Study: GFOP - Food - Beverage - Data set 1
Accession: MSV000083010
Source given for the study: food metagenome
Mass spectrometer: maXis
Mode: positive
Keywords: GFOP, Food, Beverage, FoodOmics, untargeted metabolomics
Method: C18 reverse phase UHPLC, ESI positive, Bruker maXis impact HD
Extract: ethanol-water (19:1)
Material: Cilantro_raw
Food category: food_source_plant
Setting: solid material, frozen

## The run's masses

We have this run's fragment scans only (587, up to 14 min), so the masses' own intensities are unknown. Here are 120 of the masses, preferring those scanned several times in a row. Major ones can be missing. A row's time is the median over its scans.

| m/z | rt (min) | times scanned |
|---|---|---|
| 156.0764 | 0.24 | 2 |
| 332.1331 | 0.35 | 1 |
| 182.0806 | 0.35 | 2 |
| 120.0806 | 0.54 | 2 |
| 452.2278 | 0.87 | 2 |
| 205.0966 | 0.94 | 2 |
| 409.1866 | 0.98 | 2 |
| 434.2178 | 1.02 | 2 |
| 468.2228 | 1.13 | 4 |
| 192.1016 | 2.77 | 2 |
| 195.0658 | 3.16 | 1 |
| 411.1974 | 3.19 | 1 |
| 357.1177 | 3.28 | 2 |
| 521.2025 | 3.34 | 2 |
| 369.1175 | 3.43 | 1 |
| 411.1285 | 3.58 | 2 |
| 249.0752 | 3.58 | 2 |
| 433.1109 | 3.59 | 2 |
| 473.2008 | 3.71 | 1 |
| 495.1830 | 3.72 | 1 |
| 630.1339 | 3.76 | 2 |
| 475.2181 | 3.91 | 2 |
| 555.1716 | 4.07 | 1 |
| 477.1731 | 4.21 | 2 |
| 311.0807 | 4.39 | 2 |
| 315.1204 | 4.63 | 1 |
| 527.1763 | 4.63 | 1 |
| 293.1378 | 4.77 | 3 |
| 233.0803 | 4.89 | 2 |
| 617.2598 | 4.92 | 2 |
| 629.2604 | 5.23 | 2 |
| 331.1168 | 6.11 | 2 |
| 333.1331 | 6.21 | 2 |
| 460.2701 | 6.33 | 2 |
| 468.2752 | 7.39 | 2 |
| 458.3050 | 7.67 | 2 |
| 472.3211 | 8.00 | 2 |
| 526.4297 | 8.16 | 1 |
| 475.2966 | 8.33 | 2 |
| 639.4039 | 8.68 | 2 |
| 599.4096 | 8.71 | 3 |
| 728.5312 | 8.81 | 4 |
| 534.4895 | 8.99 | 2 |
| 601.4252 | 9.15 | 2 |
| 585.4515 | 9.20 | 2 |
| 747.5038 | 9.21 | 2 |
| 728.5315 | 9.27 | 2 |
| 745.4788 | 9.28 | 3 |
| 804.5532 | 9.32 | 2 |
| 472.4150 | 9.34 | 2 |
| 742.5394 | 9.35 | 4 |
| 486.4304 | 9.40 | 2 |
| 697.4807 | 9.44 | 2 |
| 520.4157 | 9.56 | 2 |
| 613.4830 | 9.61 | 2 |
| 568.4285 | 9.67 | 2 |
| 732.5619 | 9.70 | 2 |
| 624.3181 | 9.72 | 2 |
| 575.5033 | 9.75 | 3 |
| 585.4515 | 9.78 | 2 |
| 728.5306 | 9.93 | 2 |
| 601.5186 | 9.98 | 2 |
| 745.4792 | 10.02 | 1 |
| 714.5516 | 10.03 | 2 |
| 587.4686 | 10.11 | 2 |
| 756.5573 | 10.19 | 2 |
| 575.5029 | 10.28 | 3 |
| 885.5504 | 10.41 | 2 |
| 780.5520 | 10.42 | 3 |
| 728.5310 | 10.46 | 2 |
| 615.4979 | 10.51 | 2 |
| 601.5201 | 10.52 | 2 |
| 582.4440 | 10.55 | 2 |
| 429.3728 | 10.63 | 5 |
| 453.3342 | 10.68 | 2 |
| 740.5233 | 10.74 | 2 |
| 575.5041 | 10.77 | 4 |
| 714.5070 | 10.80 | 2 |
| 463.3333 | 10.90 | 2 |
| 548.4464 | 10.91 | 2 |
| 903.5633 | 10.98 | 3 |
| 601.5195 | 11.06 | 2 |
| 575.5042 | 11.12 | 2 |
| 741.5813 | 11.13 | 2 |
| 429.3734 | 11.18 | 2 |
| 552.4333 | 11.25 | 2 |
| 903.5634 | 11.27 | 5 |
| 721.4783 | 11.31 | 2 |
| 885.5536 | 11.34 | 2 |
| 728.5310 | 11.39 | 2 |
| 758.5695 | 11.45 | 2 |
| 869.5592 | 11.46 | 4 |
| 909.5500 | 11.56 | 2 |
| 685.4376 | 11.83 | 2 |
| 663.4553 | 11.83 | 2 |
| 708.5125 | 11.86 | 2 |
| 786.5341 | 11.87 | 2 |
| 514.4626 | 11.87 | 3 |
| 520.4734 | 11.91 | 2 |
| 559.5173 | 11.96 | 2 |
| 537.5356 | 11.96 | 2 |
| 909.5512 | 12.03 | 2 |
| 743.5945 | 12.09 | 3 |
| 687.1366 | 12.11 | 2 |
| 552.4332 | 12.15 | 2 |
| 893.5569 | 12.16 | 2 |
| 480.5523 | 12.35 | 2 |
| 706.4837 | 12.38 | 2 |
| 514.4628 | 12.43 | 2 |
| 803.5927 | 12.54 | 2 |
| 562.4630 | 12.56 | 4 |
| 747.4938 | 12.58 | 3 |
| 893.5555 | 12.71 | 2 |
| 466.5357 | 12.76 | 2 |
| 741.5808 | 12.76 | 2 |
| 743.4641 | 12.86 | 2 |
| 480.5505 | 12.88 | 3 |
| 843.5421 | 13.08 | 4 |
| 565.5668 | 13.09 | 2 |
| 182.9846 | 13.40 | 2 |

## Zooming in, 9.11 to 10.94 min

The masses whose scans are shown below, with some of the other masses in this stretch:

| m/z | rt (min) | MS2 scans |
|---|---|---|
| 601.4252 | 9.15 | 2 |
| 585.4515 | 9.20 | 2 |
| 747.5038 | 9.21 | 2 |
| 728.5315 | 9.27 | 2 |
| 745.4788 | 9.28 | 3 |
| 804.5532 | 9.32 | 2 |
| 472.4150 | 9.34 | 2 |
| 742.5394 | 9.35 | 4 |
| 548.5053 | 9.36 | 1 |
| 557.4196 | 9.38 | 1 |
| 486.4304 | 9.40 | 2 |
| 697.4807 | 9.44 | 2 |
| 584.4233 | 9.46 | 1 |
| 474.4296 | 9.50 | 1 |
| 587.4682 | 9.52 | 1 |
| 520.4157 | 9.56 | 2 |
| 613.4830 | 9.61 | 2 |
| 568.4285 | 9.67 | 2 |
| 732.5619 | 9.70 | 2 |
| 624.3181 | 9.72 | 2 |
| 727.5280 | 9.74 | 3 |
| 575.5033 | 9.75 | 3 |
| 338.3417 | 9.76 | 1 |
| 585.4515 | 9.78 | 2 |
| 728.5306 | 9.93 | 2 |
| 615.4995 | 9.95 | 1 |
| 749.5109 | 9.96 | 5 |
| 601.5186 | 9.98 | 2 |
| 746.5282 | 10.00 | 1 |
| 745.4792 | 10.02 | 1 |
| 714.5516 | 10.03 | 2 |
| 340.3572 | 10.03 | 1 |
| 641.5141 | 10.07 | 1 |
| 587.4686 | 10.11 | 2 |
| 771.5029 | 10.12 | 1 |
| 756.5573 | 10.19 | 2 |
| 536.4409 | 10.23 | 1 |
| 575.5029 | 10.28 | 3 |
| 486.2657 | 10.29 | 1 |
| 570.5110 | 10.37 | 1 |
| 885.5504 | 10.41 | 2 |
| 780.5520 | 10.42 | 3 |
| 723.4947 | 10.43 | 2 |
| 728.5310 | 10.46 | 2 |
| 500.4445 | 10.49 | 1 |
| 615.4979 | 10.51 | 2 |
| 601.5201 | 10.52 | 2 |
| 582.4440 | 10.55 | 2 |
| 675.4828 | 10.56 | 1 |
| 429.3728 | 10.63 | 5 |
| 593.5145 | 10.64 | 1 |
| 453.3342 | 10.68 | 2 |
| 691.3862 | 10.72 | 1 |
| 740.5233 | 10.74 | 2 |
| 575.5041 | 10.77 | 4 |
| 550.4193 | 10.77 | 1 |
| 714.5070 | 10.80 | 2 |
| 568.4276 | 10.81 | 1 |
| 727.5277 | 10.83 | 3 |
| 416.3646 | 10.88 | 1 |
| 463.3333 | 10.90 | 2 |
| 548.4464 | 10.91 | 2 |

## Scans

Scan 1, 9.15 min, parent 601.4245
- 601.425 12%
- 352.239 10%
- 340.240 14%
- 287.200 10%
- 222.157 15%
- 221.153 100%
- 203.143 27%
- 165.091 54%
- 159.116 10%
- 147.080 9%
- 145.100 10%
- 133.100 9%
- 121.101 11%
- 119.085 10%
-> Composition C40H57O4+; not identified further. Estimated probability 1.00. Likely class: Prenol lipids.
Fragment ions:
119.085: C9H11+
121.101: C9H13+
145.100: C11H13+
147.080: C10H11O+
159.116: C12H15+
165.091: C10H13O2+
203.143: C14H19O+
221.153: C14H21O2+
287.200: C19H27O2+
340.240: C23H32O2+•
352.239: C24H32O2+•
601.425: C40H57O4+ precursor

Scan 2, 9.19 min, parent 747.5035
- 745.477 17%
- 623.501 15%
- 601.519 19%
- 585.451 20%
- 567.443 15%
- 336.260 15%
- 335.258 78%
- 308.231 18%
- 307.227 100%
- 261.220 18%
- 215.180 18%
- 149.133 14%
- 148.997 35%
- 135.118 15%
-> Neutral losses: C6H10O5 to 585.451, C6H12O6 to 567.443. Fragments with one fitting formula: 149.133 C11H17+. Formula candidates: C42H72N2O7P+, score 0.09. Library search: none.

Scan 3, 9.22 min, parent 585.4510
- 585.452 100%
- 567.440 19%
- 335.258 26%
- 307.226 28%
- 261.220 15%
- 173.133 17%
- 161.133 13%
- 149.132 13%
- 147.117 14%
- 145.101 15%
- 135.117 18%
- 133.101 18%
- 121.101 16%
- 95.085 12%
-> Ion formula probably C37H61O5+.
Fragment ions:
95.085: C7H11+
121.101: C9H13+
133.101: C10H13+
135.117: C10H15+
145.101: C11H13+
147.117: C11H15+
149.132: C11H17+
173.133: C13H17+
261.220: C18H29O+
307.226: C19H31O3+
335.258: C21H35O3+
567.440: C37H59O4+ loss of H2O
585.452: C37H61O5+ precursor

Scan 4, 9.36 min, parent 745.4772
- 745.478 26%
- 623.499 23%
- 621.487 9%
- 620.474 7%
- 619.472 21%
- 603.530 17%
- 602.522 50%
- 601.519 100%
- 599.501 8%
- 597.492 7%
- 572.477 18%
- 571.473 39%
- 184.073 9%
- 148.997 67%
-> Ion formula probably C41H71NaO8P+. Estimated probability 0.68.
Fragment ions:
148.997: C2H7NaO4P+
571.473: C37H63O4+
603.530: C39H71O4+
621.487: C39H66NaO4+
623.499: C39H68NaO4+
745.478: C41H71NaO8P+ precursor
Ranked candidates for C41H71O8P [M+Na]+:
CCC=CCC=CCC=CCCCCCCCC(=O)OC(COC(=O)CCCCCCCC=CCC=CCCCCC)COP(=O)(O)OCC (0.46)
other (0.54)

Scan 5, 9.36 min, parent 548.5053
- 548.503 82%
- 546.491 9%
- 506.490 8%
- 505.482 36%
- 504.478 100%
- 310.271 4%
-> Formula candidates: C35H66NO3+, score 0.37. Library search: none.

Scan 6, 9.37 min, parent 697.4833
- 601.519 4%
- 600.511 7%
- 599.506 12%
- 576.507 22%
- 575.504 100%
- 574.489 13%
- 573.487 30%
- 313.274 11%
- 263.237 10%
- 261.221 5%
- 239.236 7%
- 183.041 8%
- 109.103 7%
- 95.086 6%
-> Neutral losses: H3PO4 to 599.506. Fragments with one fitting formula: 95.086 C7H11+. No confident formula. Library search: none.

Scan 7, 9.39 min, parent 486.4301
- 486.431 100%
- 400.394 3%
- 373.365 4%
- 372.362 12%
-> Ion formula probably C32H56NO2+. Estimated probability 0.77.
Fragment ions:
372.362: C26H46N+
400.394: C28H50N+ loss of C4H6O2
486.431: C32H56NO2+ precursor
Ranked candidates for C32H52O2 [M+NH4]+:
lupeol acetate, C=C(C)C1CCC2(C)CCC3(C)C(CCC4C5(C)CCC(OC(C)=O)C(C)(C)C5CCC43C)C12 (0.26)
taraxasterol acetate, C=C1CCC2(C)CCC3(C)C(CCC4C5(C)CCC(OC(C)=O)C(C)(C)C5CCC43C)C2C1C (0.05)
other (0.69)

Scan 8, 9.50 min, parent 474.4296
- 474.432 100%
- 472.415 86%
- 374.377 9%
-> Ion formula probably C31H56NO2+.

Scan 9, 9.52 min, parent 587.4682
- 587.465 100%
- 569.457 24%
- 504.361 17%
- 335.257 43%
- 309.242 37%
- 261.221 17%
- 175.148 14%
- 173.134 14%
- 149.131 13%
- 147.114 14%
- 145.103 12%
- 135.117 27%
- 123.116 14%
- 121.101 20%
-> Ion formula probably C37H63O5+.
Fragment ions:
121.101: C9H13+
123.116: C9H15+
135.117: C10H15+
175.148: C13H19+
261.221: C18H29O+
309.242: C19H33O3+
335.257: C21H35O3+
569.457: C37H61O4+ loss of H2O
587.465: C37H63O5+ precursor

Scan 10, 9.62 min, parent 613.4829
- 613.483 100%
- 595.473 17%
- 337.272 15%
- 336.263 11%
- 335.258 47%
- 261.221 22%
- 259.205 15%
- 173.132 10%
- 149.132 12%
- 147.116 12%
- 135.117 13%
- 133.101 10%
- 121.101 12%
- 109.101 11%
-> Composition C39H65O5+; not identified further. Estimated probability 1.00. Likely class: Glycerolipids.
Fragment ions:
109.101: C8H13+
121.101: C9H13+
133.101: C10H13+
135.117: C10H15+
147.116: C11H15+
149.132: C11H17+
173.132: C13H17+
259.205: C18H27O+
261.221: C18H29O+
335.258: C21H35O3+
337.272: C21H37O3+
595.473: C39H63O4+ loss of H2O
613.483: C39H65O5+ precursor

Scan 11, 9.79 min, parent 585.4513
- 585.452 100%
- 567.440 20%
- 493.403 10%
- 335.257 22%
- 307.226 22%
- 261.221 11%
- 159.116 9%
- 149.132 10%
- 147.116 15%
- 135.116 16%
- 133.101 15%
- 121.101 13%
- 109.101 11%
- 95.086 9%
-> Composition C37H61O5+; not identified further. Estimated probability 1.00. Likely class: Glycerolipids.
Fragment ions:
95.086: C7H11+
109.101: C8H13+
121.101: C9H13+
133.101: C10H13+
135.116: C10H15+
147.116: C11H15+
149.132: C11H17+
159.116: C12H15+
261.221: C18H29O+
307.226: C19H31O3+
335.257: C21H35O3+
493.403: C34H53O2+ loss of C3H8O3
567.440: C37H59O4+ loss of H2O
585.452: C37H61O5+ precursor

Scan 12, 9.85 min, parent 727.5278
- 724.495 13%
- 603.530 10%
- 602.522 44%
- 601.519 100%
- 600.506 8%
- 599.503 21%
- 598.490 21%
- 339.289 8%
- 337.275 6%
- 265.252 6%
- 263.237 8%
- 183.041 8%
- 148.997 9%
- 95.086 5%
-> Likely formula C41H75O8P ([M+H]+, ion C41H76O8P+). Estimated probability 0.92.
Fragment ions:
95.086: C7H11+
183.041: C5H12O5P+
263.237: C18H31O+
265.252: C18H33O+
337.275: C21H37O3+
339.289: C21H39O3+
599.503: C39H67O4+
601.519: C39H69O4+

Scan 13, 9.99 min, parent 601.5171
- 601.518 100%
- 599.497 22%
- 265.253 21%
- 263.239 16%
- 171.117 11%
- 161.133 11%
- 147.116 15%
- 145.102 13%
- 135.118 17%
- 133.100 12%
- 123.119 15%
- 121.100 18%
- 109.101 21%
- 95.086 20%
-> Fragments with one fitting formula: 171.117 C13H15+, 147.116 C11H15+, 133.100 C10H13+, 109.101 C8H13+, 95.086 C7H11+. No confident formula. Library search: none.

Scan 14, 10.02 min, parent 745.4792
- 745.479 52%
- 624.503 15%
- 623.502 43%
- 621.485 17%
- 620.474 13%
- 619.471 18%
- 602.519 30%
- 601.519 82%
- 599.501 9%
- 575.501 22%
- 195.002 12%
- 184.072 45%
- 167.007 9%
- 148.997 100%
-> No confident formula. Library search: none.

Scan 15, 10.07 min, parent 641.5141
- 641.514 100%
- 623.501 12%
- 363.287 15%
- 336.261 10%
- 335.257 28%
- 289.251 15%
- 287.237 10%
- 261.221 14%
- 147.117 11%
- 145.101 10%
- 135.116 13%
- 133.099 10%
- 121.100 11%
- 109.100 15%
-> Likely formula C41H68O5 ([M+H]+, ion C41H69O5+). Estimated probability 0.97. Likely class: Glycerolipids.
Fragment ions:
109.100: C8H13+
121.100: C9H13+
135.116: C10H15+
145.101: C11H13+
147.117: C11H15+
261.221: C18H29O+
287.237: C20H31O+
289.251: C20H33O+
335.257: C21H35O3+
363.287: C23H39O3+
623.501: C41H67O4+ loss of H2O
641.514: C41H69O5+ precursor

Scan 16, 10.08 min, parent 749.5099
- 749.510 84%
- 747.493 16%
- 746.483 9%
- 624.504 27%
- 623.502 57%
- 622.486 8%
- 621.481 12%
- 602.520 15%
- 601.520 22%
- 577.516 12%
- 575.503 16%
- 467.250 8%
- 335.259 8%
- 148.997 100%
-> Likely formula C41H75O8P ([M+Na]+, ion C41H75NaO8P+). Estimated probability 0.93.
Fragment ions:
148.997: C2H7NaO4P+
335.259: C21H35O3+
467.250: C23H41NaO6P+
601.520: C39H69O4+
749.510: C41H75NaO8P+ precursor

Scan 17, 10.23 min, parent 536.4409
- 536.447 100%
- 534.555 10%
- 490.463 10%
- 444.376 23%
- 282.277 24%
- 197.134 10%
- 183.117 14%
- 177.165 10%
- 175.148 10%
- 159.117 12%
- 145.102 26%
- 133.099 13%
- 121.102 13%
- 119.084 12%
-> Fragments with one fitting formula: 159.117 C12H15+, 145.102 C11H13+. No confident formula. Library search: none.

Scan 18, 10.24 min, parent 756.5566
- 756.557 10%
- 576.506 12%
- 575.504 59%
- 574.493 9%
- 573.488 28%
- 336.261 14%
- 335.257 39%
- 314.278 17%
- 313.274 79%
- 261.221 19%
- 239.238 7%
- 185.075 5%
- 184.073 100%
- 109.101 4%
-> phosphatidylcholine; PC 34:3; C42H78NO8P; [M+H]+. Only the total of carbons and double bonds is known.
Fragment ions:
109.101: C8H13+
184.073: C5H15NO4P+
261.221: C18H29O+
313.274: C19H37O3+
335.257: C21H35O3+
573.488: C37H65O4+
575.504: C37H67O4+
756.557: C42H79NO8P+ precursor

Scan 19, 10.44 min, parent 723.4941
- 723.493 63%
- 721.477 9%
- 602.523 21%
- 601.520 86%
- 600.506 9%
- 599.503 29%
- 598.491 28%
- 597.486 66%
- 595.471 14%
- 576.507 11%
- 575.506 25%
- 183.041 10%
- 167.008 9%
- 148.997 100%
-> Ion formula probably C41H72O8P+. This spectrum alone may not be enough to confirm it. Estimated probability 0.58.
Fragment ions:
183.041: C5H12O5P+
599.503: C39H67O4+
601.520: C39H69O4+
723.493: C41H72O8P+ precursor
Ranked candidates for C41H71O8P [M+H]+:
CCC=CCC=CCC=CCCCCCCCC(=O)OC(COC(=O)CCCCCCCC=CCC=CCCCCC)COP(=O)(O)OCC (0.17)
other (0.83)

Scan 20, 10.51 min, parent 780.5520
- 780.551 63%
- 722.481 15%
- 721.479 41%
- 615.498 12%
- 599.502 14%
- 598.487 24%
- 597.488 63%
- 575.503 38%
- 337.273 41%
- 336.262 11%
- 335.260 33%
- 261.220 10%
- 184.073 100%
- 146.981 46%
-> A weak lead: PC 36:5, C44H78NO8P, [M+H]+. Estimated probability 0.54.
Fragment ions:
184.073: C5H15NO4P+
261.220: C18H29O+
335.260: C24H33N+•
337.273: C21H37O3+
575.503: C37H67O4+
597.488: C39H65O4+
599.502: C39H67O4+
615.498: C39H67O5+
721.479: C41H70O8P+ loss of C3H9N
780.551: C44H79NO8P+ precursor

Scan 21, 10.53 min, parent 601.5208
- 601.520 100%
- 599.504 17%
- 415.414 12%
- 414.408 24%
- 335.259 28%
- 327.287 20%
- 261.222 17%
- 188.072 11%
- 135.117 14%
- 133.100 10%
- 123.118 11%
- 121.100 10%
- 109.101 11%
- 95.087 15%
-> Fragments with one fitting formula: 135.117 C10H15+, 133.100 C10H13+, 109.101 C8H13+. Formula candidates: C39H69O4+, score 0.17. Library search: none.

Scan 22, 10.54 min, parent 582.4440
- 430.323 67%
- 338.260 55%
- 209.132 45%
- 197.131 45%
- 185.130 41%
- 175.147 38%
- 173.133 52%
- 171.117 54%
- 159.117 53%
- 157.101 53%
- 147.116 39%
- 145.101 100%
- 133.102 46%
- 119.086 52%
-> Fragments with one fitting formula: 173.133 C13H17+, 171.117 C13H15+, 159.117 C12H15+, 157.101 C12H13+, 145.101 C11H13+, 133.102 C10H13+, 119.086 C9H11+. No confident formula. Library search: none.

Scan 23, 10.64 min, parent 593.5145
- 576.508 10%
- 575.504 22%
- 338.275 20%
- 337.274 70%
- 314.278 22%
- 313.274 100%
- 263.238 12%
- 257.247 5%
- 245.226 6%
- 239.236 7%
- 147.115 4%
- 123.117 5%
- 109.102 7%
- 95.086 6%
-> Ion formula probably C37H69O5+.
Fragment ions:
95.086: C7H11+
109.102: C8H13+
123.117: C9H15+
239.236: C16H31O+
245.226: C18H29+
257.247: C16H33O2+
313.274: C19H37O3+
337.274: C21H37O3+
575.504: C37H67O4+ loss of H2O

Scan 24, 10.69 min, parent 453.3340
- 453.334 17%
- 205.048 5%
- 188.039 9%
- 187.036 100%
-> Ion formula probably C28H46NaO3+. Estimated probability 0.58.
Fragment ions:
187.036: C9H8NaO3+
453.334: C28H46NaO3+ precursor
Ranked candidates for C28H46O3 [M+Na]+:
Cc1c(O)cc2c(c1C=O)OC(C)(CCCC(C)CCCC(C)CCCC(C)C)CC2 (0.11)
Cc1cc(O)c(C=O)c2c1OC(C)(CCCC(C)CCCC(C)CCCC(C)C)CC2 (0.10)
CC(=O)c1c(O)ccc2c1OC(C)(CCCC(C)CCCC(C)CCCC(C)C)CC2 (0.06)
CC(=O)c1cc2c(cc1O)OC(C)(CCCC(C)CCCC(C)CCCC(C)C)CC2 (0.04)
other (0.69)

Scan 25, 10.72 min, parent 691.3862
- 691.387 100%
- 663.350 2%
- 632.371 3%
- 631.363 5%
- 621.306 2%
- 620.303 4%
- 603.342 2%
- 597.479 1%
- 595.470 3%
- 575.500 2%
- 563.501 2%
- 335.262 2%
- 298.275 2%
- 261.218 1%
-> Neutral losses: C2H4O2 to 631.363. No confident formula. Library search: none.

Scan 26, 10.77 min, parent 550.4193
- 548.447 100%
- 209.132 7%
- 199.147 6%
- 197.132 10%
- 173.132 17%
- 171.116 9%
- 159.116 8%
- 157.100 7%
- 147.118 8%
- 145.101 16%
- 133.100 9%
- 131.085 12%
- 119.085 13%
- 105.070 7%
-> Fragments with one fitting formula: 173.132 C13H17+, 171.116 C13H15+, 159.116 C12H15+, 145.101 C11H13+, 133.100 C10H13+, 131.085 C10H11+, 119.085 C9H11+, 105.070 C8H9+. No confident formula. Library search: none.

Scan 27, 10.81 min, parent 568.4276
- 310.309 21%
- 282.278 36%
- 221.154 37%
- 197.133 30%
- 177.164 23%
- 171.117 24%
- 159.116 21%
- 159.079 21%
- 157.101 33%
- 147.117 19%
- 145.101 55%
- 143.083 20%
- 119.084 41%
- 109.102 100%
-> Fragments with one fitting formula: 171.117 C13H15+, 159.116 C12H15+, 157.101 C12H13+, 147.117 C11H15+, 145.101 C11H13+, 119.084 C9H11+, 109.102 C8H13+. No confident formula. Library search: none.

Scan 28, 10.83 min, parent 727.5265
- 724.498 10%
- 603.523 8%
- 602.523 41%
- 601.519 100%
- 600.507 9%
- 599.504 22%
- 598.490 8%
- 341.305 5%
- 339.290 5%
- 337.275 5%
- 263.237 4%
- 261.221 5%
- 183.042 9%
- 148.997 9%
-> Likely formula C41H75O8P ([M+H]+, ion C41H76O8P+). Estimated probability 0.92.
Fragment ions:
183.042: C5H12O5P+
261.221: C18H29O+
263.237: C18H31O+
337.275: C21H37O3+
339.290: C21H39O3+
341.305: C21H41O3+
599.504: C39H67O4+
601.519: C39H69O4+

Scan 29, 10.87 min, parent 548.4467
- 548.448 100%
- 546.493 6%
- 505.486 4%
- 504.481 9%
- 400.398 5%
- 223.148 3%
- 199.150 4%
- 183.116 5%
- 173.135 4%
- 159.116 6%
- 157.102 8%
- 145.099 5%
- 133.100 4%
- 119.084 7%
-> Fragments with one fitting formula: 159.116 C12H15+, 133.100 C10H13+. No confident formula. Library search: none.

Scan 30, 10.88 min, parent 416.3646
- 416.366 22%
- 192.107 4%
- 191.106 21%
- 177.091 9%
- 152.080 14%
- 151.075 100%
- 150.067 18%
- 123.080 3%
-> Formula candidates: C24H51NO2P+, score 0.15. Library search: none.

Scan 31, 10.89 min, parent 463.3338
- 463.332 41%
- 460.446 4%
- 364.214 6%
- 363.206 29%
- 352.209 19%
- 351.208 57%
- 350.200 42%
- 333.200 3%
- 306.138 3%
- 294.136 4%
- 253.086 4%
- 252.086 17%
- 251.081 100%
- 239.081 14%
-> Tentatively 1,4-bis(octylamino)anthracene-9,10-dione, CCCCCCCCNc1ccc(NCCCCCCCC)c2c1C(=O)c1ccccc1C2=O or a related isomer (C30H42N2O2, [M+H]+). Estimated probability 0.52. Likely class: Anthracenes.
Fragment ions:
239.081: C14H11N2O2+
251.081: C15H11N2O2+
350.200: C22H26N2O2+•
351.208: C22H27N2O2+
363.206: C23H27N2O2+
463.332: C30H43N2O2+ precursor
Ranked candidates for C30H42N2O2 [M+H]+:
1,4-bis(octylamino)anthracene-9,10-dione, CCCCCCCCNc1ccc(NCCCCCCCC)c2c1C(=O)c1ccccc1C2=O (0.26)
1,4-bis(2-ethylhexylamino)anthracene-9,10-dione, CCCCC(CC)CNc1ccc(NCC(CC)CCCC)c2c1C(=O)c1ccccc1C2=O (0.26)
other (0.48)

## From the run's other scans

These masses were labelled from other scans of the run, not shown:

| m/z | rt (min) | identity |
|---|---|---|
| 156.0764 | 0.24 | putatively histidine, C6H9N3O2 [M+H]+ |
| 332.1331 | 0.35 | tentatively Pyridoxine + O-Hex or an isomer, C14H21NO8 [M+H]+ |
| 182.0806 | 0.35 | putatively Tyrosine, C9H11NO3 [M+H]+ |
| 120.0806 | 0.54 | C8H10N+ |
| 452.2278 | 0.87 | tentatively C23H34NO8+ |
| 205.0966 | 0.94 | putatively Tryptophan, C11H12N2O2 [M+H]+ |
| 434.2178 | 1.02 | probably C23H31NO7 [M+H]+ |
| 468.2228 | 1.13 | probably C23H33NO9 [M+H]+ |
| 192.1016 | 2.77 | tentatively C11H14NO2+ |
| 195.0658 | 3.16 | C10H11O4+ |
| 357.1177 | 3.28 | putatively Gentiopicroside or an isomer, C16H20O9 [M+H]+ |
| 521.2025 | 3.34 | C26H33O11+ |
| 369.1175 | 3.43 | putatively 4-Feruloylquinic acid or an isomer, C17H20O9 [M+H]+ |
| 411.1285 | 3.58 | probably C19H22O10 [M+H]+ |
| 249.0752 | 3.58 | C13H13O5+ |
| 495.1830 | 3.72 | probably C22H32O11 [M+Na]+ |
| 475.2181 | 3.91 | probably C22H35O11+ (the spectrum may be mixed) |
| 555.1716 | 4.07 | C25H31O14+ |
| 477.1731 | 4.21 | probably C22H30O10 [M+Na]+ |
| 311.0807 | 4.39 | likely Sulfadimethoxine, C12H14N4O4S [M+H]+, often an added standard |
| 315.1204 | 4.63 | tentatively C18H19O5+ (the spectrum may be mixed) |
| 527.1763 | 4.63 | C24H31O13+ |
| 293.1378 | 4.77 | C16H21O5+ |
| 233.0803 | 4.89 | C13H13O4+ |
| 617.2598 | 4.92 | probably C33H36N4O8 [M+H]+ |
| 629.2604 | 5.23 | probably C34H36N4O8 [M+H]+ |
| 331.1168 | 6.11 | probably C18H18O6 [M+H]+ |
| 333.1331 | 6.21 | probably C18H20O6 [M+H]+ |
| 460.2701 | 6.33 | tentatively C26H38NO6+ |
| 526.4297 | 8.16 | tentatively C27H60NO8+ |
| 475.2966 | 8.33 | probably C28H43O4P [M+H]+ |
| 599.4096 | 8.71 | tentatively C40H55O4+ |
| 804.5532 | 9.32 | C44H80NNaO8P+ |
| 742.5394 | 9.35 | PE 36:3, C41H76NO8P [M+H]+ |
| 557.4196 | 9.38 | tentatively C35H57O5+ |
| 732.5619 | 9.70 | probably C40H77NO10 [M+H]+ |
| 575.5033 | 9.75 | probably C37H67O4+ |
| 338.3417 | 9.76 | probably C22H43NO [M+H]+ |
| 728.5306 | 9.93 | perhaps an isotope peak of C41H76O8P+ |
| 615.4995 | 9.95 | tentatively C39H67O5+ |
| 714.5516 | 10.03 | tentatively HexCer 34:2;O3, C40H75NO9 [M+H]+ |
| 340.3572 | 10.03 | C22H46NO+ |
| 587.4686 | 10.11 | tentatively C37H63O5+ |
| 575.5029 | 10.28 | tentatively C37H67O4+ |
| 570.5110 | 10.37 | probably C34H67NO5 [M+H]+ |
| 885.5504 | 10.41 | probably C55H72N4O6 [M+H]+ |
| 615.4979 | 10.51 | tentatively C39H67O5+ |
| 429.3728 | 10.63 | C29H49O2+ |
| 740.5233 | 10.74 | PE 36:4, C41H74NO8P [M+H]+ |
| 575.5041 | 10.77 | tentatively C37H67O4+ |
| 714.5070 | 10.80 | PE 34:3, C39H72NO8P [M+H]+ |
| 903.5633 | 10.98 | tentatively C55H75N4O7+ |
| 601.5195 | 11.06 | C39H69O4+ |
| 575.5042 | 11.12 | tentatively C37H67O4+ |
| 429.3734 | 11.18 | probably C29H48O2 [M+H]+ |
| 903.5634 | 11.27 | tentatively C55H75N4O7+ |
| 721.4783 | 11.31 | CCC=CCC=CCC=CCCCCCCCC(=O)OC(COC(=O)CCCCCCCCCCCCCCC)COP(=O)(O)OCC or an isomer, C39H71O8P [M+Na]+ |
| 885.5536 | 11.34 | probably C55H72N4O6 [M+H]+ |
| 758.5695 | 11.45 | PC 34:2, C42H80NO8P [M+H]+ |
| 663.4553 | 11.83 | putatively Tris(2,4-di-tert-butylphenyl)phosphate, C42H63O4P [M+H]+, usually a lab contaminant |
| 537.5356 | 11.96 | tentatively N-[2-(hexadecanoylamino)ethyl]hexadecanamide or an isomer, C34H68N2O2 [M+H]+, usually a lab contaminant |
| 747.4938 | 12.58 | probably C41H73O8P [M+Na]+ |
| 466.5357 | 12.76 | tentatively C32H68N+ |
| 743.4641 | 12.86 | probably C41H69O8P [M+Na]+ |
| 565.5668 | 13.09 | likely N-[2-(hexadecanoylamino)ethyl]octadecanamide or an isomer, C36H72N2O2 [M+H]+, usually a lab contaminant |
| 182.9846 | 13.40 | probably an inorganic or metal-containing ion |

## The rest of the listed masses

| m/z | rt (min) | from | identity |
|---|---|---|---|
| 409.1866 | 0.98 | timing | probably [2M+H]+ of the molecule that gives 205.0966 (putatively Tryptophan) |
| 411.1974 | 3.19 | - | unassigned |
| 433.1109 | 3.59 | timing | probably [M+Na]+ of the molecule that gives 411.1285 (C19H22O10) |
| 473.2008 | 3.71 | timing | probably [M+H]+ of the molecule that gives 495.1830 (C22H32O11) |
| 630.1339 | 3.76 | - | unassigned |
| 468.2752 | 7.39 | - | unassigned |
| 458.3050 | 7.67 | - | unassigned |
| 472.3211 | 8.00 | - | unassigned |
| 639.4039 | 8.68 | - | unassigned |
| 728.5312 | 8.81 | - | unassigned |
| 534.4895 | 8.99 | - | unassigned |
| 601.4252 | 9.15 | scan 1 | C40H57O4+ |
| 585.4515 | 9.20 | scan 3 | tentatively C37H61O5+ |
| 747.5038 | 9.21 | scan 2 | unassigned |
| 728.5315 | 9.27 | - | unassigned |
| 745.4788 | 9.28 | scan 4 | tentatively C41H71NaO8P+ |
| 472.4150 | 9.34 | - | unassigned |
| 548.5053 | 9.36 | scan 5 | unassigned |
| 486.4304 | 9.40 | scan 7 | tentatively C32H56NO2+ |
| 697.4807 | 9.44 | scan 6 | unassigned |
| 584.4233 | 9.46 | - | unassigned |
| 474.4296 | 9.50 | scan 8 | tentatively C31H56NO2+ |
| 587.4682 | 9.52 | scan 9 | tentatively C37H63O5+ |
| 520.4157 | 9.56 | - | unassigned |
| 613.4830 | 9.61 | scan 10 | C39H65O5+ |
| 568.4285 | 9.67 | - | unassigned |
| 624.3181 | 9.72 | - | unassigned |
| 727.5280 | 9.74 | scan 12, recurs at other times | probably C41H75O8P [M+H]+ (perhaps background, or a peak's tail) |
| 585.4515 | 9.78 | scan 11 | C37H61O5+ |
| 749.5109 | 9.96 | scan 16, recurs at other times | probably C41H75O8P [M+Na]+ (perhaps background, or a peak's tail) |
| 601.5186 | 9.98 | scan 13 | unassigned |
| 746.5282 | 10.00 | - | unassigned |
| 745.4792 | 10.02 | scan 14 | unassigned |
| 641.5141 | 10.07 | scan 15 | probably C41H68O5 [M+H]+ |
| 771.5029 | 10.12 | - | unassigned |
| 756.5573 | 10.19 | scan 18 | PC 34:3, C42H78NO8P [M+H]+ |
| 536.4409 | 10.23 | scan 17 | unassigned |
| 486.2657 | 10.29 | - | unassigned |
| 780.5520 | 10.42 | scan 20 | tentatively PC 36:5, C44H78NO8P [M+H]+ |
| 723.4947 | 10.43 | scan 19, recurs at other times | tentatively C41H72O8P+ (perhaps background, or a peak's tail) |
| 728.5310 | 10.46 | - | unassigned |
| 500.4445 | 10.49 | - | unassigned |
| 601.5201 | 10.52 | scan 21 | unassigned |
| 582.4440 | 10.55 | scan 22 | unassigned |
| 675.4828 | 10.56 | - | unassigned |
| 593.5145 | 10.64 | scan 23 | tentatively C37H69O5+ |
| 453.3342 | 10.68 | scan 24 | tentatively C28H46NaO3+ |
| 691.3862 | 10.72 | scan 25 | unassigned |
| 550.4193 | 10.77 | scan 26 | unassigned |
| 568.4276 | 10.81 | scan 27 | unassigned |
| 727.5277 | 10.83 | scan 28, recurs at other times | probably C41H75O8P [M+H]+ (perhaps background, or a peak's tail) |
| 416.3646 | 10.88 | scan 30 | unassigned |
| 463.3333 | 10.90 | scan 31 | tentatively 1,4-bis(octylamino)anthracene-9,10-dione or an isomer, C30H42N2O2 [M+H]+, usually a lab contaminant |
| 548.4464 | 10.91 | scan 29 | unassigned |
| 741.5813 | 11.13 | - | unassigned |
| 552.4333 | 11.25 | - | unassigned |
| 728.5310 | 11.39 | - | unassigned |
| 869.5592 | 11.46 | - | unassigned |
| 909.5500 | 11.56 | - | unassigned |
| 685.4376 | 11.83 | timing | probably [M+Na]+ of the molecule that gives 663.4553 (putatively Tris(2,4-di-tert-butylphenyl)phosphate), usually a lab contaminant |
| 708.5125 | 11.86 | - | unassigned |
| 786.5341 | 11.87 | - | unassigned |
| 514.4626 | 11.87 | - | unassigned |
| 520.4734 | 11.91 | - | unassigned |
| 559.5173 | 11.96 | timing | probably [M+Na]+ of the molecule that gives 537.5356 (tentatively N-[2-(hexadecanoylamino)ethyl]hexadecanamide or an isomer), usually a lab contaminant |
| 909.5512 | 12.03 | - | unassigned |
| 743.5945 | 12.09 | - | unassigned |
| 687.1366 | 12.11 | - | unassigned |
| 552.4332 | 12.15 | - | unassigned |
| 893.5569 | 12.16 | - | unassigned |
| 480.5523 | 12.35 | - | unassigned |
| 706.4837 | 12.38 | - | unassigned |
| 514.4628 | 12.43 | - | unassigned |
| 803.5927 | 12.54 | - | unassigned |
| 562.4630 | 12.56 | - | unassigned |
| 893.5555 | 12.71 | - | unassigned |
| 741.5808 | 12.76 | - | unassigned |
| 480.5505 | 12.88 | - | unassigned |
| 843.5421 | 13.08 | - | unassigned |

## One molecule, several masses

- At 0.94 min, 2 masses probably come from one molecule, putatively Tryptophan (C11H12N2O2): 205.0966 [M+H]+ and 409.1866 [2M+H]+.
- At 3.58 min, 2 masses probably come from one molecule, C19H22O10: 411.1285 [M+H]+ and 433.1109 [M+Na]+.
- At 3.72 min, 2 masses probably come from one molecule, C22H32O11: 495.1830 [M+Na]+ and 473.2008 [M+H]+.
- At 11.83 min, 2 masses probably come from one molecule, putatively Tris(2,4-di-tert-butylphenyl)phosphate (C42H63O4P), usually a lab contaminant: 663.4553 [M+H]+ and 685.4376 [M+Na]+.
- At 11.96 min, 2 masses probably come from one molecule, tentatively N-[2-(hexadecanoylamino)ethyl]hexadecanamide or an isomer (C34H68N2O2), usually a lab contaminant: 537.5356 [M+H]+ and 559.5173 [M+Na]+.